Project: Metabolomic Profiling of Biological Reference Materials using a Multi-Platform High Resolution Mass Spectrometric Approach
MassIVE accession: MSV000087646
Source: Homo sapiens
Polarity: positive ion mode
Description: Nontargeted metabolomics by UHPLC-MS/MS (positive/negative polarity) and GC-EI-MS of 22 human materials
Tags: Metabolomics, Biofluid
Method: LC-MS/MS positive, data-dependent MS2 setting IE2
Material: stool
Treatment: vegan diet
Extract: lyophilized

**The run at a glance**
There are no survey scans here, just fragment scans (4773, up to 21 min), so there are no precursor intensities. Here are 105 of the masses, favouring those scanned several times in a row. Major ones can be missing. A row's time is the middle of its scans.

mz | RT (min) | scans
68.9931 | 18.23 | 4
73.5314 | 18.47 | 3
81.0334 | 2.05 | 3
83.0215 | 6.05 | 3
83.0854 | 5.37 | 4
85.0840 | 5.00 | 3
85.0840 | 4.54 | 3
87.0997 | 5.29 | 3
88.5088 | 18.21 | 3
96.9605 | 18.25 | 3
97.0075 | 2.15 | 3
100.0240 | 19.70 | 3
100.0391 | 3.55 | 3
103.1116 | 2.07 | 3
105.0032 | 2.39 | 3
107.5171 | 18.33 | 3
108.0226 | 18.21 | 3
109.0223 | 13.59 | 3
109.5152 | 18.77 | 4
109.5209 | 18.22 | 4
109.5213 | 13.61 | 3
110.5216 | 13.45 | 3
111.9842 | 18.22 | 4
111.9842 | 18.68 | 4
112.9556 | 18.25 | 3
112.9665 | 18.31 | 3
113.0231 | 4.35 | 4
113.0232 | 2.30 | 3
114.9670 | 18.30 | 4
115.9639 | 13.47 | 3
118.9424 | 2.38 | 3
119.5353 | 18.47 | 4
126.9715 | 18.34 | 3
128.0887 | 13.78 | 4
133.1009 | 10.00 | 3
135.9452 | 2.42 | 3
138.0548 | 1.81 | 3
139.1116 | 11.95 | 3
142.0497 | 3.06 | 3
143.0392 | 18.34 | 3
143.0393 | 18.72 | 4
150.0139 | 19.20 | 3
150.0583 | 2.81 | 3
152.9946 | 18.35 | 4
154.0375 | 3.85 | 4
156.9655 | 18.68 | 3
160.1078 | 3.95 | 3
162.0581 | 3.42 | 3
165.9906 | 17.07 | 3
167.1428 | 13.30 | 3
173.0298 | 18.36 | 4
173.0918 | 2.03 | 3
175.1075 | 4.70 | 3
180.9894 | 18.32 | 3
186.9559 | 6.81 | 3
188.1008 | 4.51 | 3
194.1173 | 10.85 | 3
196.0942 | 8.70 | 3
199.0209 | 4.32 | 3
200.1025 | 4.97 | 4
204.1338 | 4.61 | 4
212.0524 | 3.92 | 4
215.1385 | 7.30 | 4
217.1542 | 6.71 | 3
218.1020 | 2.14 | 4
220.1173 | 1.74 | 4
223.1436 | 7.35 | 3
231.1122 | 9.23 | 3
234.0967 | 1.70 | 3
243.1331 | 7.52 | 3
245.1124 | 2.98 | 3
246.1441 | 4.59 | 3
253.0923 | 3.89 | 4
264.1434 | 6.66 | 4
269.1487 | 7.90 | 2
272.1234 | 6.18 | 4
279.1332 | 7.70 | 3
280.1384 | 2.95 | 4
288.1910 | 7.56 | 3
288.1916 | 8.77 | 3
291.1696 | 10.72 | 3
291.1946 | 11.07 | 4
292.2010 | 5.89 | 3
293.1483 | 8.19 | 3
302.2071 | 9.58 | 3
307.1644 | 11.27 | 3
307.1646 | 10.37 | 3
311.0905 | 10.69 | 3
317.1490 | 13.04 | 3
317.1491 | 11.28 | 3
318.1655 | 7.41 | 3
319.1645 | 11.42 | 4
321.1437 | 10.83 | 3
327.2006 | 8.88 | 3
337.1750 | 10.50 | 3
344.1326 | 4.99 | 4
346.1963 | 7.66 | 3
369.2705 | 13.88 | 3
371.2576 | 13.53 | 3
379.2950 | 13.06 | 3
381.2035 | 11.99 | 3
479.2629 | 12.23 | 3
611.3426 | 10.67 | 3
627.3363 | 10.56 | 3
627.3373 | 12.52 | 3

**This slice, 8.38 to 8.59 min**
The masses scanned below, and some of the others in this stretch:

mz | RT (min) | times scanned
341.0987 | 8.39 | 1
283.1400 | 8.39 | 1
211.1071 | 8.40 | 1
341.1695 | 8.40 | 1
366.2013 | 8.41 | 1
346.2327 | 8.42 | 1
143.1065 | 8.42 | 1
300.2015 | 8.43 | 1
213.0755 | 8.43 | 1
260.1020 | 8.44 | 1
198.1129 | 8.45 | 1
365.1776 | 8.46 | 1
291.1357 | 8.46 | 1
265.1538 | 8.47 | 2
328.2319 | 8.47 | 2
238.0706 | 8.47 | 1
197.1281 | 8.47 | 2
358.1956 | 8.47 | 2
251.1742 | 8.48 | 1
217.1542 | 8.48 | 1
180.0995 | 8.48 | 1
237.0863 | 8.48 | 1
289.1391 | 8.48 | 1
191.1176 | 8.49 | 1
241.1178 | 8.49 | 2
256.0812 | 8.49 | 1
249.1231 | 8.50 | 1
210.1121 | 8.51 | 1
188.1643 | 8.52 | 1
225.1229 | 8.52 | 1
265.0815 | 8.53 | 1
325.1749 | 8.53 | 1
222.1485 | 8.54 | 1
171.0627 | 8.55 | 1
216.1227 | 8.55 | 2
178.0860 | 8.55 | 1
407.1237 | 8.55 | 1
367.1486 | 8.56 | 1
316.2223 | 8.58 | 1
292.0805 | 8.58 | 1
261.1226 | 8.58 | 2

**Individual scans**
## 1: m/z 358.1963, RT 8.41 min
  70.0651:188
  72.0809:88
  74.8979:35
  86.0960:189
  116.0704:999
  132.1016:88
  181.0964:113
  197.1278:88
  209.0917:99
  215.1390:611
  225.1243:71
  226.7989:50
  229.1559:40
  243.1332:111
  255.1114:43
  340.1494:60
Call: Likely formula C16H27N3O6 ([M+H]+, ion C16H28N3O6+). Confidence 0.98. Class: Carboxylic acids and derivatives.
Annotated peaks:
70.0651 C4H8N+
72.0809 C4H10N+
86.0960 C5H12N+
116.0704 C5H10NO2+
132.1016 C6H14NO2+
181.0964 C9H13N2O2+
197.1278 C10H17N2O2+
209.0917 C10H13N2O3+
215.1390 C10H19N2O3+
243.1332 C11H19N2O4+

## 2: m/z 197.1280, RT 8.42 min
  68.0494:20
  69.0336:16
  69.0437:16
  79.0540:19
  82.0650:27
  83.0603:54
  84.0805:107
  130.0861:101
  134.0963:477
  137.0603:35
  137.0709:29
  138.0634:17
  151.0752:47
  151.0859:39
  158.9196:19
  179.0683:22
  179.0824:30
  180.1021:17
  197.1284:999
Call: Ion formula C10H17N2O2+; adduct and structure open. Confidence 0.97. Class: Carboxylic acids and derivatives.
Annotated peaks:
68.0494 C4H6N+
82.0650 C5H8N+
83.0603 C4H7N2+
84.0805 C5H10N+
130.0861 C6H12NO2+
134.0963 C9H12N+
137.0603 C8H9O2+
137.0709 C7H9N2O+
151.0752 C9H11O2+
151.0859 C8H11N2O+
197.1284 precursor

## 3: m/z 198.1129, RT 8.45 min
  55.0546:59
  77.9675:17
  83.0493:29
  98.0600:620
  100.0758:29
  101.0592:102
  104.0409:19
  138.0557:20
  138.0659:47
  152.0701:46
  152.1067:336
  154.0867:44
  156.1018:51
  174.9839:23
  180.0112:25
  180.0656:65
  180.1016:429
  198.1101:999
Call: Neutral losses: H2O to 180.1016, CH2O2 to 152.1067. By mass alone: 156.1018 C8H14NO2+, 152.1067 C9H14NO+, 152.0701 C8H10NO2+, 138.0659 C6H8N3O+, 101.0592 C5H9O2+, 98.0600 C5H8NO+, 55.0546 C4H7+.

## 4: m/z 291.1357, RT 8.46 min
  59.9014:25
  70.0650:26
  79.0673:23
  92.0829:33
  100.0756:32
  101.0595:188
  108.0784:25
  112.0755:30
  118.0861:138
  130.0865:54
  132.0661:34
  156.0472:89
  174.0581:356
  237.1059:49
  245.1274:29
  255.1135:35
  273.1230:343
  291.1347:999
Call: Tentative composition C12H21N2O6+. What was isolated is the M+2 isotope of that ion.

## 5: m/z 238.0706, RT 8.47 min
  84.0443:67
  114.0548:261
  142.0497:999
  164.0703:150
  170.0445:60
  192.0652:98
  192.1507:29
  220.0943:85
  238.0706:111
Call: Ion formula C11H12NO5+; adduct and structure open. Confidence 1.00. Class: Carboxylic acids and derivatives.
Annotated peaks:
84.0443 C4H6NO+
114.0548 C5H8NO2+
142.0497 C6H8NO3+
164.0703 C9H10NO2+
170.0445 C7H8NO4+
192.0652 C10H10NO3+
238.0706 precursor

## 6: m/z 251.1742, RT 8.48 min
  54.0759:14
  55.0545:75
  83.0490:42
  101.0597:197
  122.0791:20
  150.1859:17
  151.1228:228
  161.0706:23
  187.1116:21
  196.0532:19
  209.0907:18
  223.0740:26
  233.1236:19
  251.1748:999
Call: Ion formula C14H23N2O2+; adduct and structure open. Confidence 0.99.
Annotated peaks:
55.0545 C4H7+
83.0490 C5H7O+
101.0597 C5H9O2+
151.1228 C9H15N2+
187.1116 C13H15O+
251.1748 precursor

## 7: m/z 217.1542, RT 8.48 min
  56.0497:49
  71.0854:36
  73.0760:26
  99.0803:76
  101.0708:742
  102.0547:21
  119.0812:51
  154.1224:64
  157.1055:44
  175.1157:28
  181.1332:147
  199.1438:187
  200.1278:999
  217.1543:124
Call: Likely formula C10H20N2O3 ([M+H]+, ion C10H21N2O3+). Confidence 0.99. Class: Carboxylic acids and derivatives.
Structure candidates for C10H20N2O3 [M+H]+, most likely first:
CCCCCC(=O)NC(CCN)C(=O)O (in silico) 0.22
none of these 0.78
Annotated peaks:
56.0497 C3H6N+
99.0803 C6H11O+
101.0708 C4H9N2O+
119.0812 C4H11N2O2+
154.1224 C9H16NO+
181.1332 C10H17N2O+
199.1438 C10H19N2O2+
200.1278 C10H18NO3+
217.1543 precursor

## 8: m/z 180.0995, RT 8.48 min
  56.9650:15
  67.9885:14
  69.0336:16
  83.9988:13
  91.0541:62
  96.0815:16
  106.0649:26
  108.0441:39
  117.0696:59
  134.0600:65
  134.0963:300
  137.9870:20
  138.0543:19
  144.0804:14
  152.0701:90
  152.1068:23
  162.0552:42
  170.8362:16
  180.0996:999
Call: Tentative composition C8H15NNaO2+. Another ion of the same compound would help confirm this.

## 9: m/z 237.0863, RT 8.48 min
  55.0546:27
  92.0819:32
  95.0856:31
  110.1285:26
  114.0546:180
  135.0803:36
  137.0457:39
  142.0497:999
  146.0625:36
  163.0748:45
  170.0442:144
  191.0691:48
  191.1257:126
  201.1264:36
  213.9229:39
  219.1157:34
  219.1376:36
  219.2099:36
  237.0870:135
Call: Likely formula C11H12N2O4 ([M+H]+, ion C11H13N2O4+). Confidence 0.74.
Structure candidates for C11H12N2O4 [M+H]+, most likely first:
O=C(CN1C(=O)CCC1C(=O)O)c1ccc[nH]1 (in silico) 0.16
none of these 0.84
Annotated peaks:
114.0546 C5H8NO2+
142.0497 C6H8NO3+
163.0748 C10H11O2+
170.0442 C7H8NO4+
237.0870 precursor

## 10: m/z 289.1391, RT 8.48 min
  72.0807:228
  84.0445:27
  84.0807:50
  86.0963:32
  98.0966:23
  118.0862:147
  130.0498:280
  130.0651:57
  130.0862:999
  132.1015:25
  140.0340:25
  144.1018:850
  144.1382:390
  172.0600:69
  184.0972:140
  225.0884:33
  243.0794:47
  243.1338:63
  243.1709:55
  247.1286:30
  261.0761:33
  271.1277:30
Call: Likely formula C12H20N2O6 ([M+H]+, ion C12H21N2O6+). Confidence 0.99. Class: Carboxylic acids and derivatives.
Structure candidates for C12H20N2O6 [M+H]+, most likely first:
CC(=O)NC(CCC(=O)NC(C(=O)O)C(C)C)C(=O)O (in silico) 0.11
CCCC(NC(=O)CCC(NC(C)=O)C(=O)O)C(=O)O 0.06
none of these 0.83
Annotated peaks:
72.0807 C4H10N+
84.0807 C5H10N+
118.0862 C5H12NO2+
130.0498 C5H8NO3+
130.0651 C9H8N+
130.0862 C6H12NO2+
144.1018 C7H14NO2+
144.1382 C8H18NO+
172.0600 C7H10NO4+
184.0972 C9H14NO3+
243.1338 C11H19N2O4+

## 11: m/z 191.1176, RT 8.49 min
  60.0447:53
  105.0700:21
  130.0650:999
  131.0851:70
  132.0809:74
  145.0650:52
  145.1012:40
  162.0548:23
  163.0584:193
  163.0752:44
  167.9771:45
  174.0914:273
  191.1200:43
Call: [M+H]+ of C11H14N2O; best candidate, uncertain: Tryptophanol, NC(CO)Cc1c[nH]c2ccccc12. Confidence 0.59. Class: Indoles and derivatives.
Structure candidates for C11H14N2O [M+H]+, most likely first:
Tryptophanol, NC(CO)Cc1c[nH]c2ccccc12 0.59
none of these 0.41
Annotated peaks:
60.0447 C2H6NO+
130.0650 C9H8N+
131.0851 C10H11+
132.0809 C9H10N+
145.0650 C10H9O+
174.0914 C11H12NO+

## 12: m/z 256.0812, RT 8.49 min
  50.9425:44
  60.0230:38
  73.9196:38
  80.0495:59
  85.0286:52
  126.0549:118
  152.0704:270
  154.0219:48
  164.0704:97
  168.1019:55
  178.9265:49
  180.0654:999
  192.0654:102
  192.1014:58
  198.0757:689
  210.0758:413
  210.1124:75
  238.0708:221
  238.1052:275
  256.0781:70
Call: Likely formula C11H13NO6 ([M+H]+, ion C11H14NO6+). Confidence 0.94.
Structure candidates for C11H13NO6 [M+H]+, most likely first:
O=Cc1ccc(CO)n1C(CCC(=O)O)C(=O)O (in silico) 0.08
O=C(CO)NC(Cc1ccc(O)c(O)c1)C(=O)O (in silico) 0.04
none of these 0.88
Annotated peaks:
80.0495 C5H6N+
85.0286 C4H5O2+
126.0549 C6H8NO2+
152.0704 C8H10NO2+
164.0704 C9H10NO2+
168.1019 C9H14NO2+
180.0654 C9H10NO3+
192.0654 C10H10NO3+
198.0757 C9H12NO4+
210.0758 C10H12NO4+
238.0708 C11H12NO5+

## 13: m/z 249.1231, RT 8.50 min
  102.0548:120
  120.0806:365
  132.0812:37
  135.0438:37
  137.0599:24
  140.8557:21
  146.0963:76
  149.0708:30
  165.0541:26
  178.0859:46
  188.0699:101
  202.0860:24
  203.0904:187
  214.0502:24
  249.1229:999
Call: Likely formula C13H16N2O3 ([M+H]+, ion C13H17N2O3+). Confidence 0.86.
Annotated peaks:
102.0548 C4H8NO2+
120.0806 C8H10N+
132.0812 C9H10N+
135.0438 C8H7O2+
137.0599 C8H9O2+
146.0963 C10H12N+
149.0708 C8H9N2O+
165.0541 C9H9O3+
178.0859 C10H12NO2+
188.0699 C11H10NO2+
202.0860 C12H12NO2+
249.1229 precursor

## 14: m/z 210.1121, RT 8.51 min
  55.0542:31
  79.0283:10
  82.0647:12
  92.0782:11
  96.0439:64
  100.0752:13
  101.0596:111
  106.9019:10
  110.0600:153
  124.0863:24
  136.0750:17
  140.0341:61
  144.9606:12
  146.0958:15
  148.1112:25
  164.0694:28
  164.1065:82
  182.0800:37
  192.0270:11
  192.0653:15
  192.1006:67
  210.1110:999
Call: Likely formula C11H15NO3 ([M+H]+, ion C11H16NO3+). Confidence 0.87.
Annotated peaks:
55.0542 C4H7+
82.0647 C5H8N+
96.0439 C5H6NO+
100.0752 C5H10NO+
101.0596 C5H9O2+
110.0600 C6H8NO+
136.0750 C8H10NO+
140.0341 C6H6NO3+
146.0958 C10H12N+
148.1112 C10H14N+
164.1065 C10H14NO+
182.0800 C9H12NO3+
210.1110 precursor

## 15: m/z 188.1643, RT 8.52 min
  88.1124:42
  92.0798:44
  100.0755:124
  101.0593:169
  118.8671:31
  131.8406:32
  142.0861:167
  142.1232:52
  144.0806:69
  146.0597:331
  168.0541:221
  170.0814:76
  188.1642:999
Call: Ion formula C10H22NO2+; adduct and structure open. This scan alone may not settle the call.

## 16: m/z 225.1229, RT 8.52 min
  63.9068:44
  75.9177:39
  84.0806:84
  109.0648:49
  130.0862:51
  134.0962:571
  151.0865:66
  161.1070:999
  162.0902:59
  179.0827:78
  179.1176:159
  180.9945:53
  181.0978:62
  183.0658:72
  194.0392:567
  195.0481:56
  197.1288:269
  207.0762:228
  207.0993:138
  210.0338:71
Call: Ion formula C11H17N2O3+; adduct and structure open. Another ion of the same compound would help confirm this. Confidence 0.90.
Annotated peaks:
84.0806 C5H10N+
109.0648 C7H9O+
130.0862 C6H12NO2+
134.0962 C9H12N+
151.0865 C8H11N2O+
161.1070 C10H13N2+
162.0902 C10H12NO+
179.1176 C10H15N2O+
181.0978 C9H13N2O2+
197.1288 C10H17N2O2+

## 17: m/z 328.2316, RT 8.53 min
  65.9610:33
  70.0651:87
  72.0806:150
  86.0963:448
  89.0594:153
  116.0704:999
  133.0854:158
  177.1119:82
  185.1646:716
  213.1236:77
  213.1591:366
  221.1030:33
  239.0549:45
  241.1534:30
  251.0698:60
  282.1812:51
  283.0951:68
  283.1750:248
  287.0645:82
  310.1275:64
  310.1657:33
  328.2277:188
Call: Tentative composition C14H34NO7+. Confidence 0.86. Class: Organooxygen compounds. This scan alone may not settle the call.
Annotated peaks:
89.0594 C4H9O2+
133.0854 C6H13O3+
177.1119 C8H17O4+
283.1750 C12H27O7+

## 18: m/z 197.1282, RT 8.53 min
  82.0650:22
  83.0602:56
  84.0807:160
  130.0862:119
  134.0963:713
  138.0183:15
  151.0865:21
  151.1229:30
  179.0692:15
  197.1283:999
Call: Ion formula C10H17N2O2+; adduct and structure open. Confidence 1.00. Class: Carboxylic acids and derivatives.
Annotated peaks:
83.0602 C4H7N2+
84.0807 C5H10N+
130.0862 C6H12NO2+
134.0963 C9H12N+
151.1229 C9H15N2+
197.1283 precursor

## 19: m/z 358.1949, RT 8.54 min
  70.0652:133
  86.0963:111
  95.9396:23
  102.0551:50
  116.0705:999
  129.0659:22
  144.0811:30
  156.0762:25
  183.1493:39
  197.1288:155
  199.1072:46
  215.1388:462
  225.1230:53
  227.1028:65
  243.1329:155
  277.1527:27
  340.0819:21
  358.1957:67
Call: Tentatively Glu-Ile-Pro, CCC(C)C(NC(=O)C(N)CCC(=O)O)C(=O)N1CCCC1C(=O)O or a related isomer (C16H27N3O6, [M+H]+). Confidence 0.51. Class: Carboxylic acids and derivatives.
Structure candidates for C16H27N3O6 [M+H]+, most likely first:
Glu-Ile-Pro, CCC(C)C(NC(=O)C(N)CCC(=O)O)C(=O)N1CCCC1C(=O)O 0.24
Glu-Leu-Pro, CC(C)CC(NC(=O)C(N)CCC(=O)O)C(=O)N1CCCC1C(=O)O 0.11
none of these 0.65
Annotated peaks:
70.0652 C4H8N+
86.0963 C5H12N+
102.0551 C4H8NO2+
116.0705 C5H10NO2+
197.1288 C10H17N2O2+
199.1072 C9H15N2O3+
215.1388 C10H19N2O3+
225.1230 C11H17N2O3+
227.1028 C10H15N2O4+
243.1329 C11H19N2O4+
358.1957 precursor

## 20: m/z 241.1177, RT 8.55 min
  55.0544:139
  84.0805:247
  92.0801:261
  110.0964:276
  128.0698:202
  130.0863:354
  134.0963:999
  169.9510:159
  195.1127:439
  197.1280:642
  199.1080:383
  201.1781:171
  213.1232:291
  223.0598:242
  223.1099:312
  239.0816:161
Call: Ion formula C11H17N2O4+; adduct and structure open. Confidence 0.96.
Annotated peaks:
55.0544 C4H7+
84.0805 C5H10N+
110.0964 C7H12N+
128.0698 C6H10NO2+
130.0863 C6H12NO2+
134.0963 C9H12N+
195.1127 C10H15N2O2+
197.1280 C10H17N2O2+
199.1080 C9H15N2O3+
213.1232 C10H17N2O3+

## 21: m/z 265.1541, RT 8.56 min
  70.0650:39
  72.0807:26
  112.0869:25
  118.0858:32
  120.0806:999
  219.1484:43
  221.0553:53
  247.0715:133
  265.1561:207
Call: [M+H]+ of C14H20N2O3; probably Phenylalanylvaline, CC(C)C(NC(=O)C(N)Cc1ccccc1)C(=O)O or a near isomer. Confidence 0.78. Class: Carboxylic acids and derivatives.
Annotated peaks:
120.0806 C8H10N+
219.1484 C13H19N2O+
265.1561 precursor

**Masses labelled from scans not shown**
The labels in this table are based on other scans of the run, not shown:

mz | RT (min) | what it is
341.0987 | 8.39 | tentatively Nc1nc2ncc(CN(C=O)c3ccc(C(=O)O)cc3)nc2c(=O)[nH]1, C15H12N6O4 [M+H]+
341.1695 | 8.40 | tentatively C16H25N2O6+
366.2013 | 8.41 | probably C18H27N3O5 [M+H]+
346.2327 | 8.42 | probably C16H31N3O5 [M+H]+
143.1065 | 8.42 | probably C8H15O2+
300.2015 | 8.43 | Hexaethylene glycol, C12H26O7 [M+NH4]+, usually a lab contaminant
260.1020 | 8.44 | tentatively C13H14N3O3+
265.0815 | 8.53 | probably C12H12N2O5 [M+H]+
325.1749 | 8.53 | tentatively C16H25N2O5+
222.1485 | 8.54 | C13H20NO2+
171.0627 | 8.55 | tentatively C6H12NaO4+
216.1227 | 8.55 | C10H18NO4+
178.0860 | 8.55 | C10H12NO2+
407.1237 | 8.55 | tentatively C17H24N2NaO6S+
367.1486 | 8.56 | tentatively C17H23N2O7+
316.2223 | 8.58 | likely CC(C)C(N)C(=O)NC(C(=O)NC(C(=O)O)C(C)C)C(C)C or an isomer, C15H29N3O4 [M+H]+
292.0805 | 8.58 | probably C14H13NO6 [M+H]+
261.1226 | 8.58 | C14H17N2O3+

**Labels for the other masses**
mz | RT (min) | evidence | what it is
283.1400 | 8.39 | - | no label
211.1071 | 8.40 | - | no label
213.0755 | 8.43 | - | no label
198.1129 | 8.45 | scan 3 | no label
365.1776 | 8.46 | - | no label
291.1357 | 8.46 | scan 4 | perhaps an isotope peak of C12H21N2O6+
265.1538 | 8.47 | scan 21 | likely Phenylalanylvaline or an isomer, C14H20N2O3 [M+H]+
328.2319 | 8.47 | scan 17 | tentatively C14H34NO7+
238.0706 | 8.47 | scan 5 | C11H12NO5+
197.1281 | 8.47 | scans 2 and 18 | C10H17N2O2+
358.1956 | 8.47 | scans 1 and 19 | tentatively Glu-Ile-Pro or an isomer, C16H27N3O6 [M+H]+
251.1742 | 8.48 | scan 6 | C14H23N2O2+
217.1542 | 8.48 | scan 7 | probably C10H20N2O3 [M+H]+
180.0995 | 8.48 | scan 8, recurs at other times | tentatively C8H15NNaO2+ (perhaps background, or a peak's tail)
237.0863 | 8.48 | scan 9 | probably C11H12N2O4 [M+H]+
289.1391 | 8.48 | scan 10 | probably C12H20N2O6 [M+H]+
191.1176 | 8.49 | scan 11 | tentatively Tryptophanol, C11H14N2O [M+H]+
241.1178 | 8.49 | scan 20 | C11H17N2O4+
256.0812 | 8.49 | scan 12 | probably C11H13NO6 [M+H]+
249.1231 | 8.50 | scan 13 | probably C13H16N2O3 [M+H]+
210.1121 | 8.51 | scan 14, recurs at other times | probably C11H15NO3 [M+H]+ (perhaps background, or a peak's tail)
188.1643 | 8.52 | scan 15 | probably C10H22NO2+
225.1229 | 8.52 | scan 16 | probably C11H17N2O3+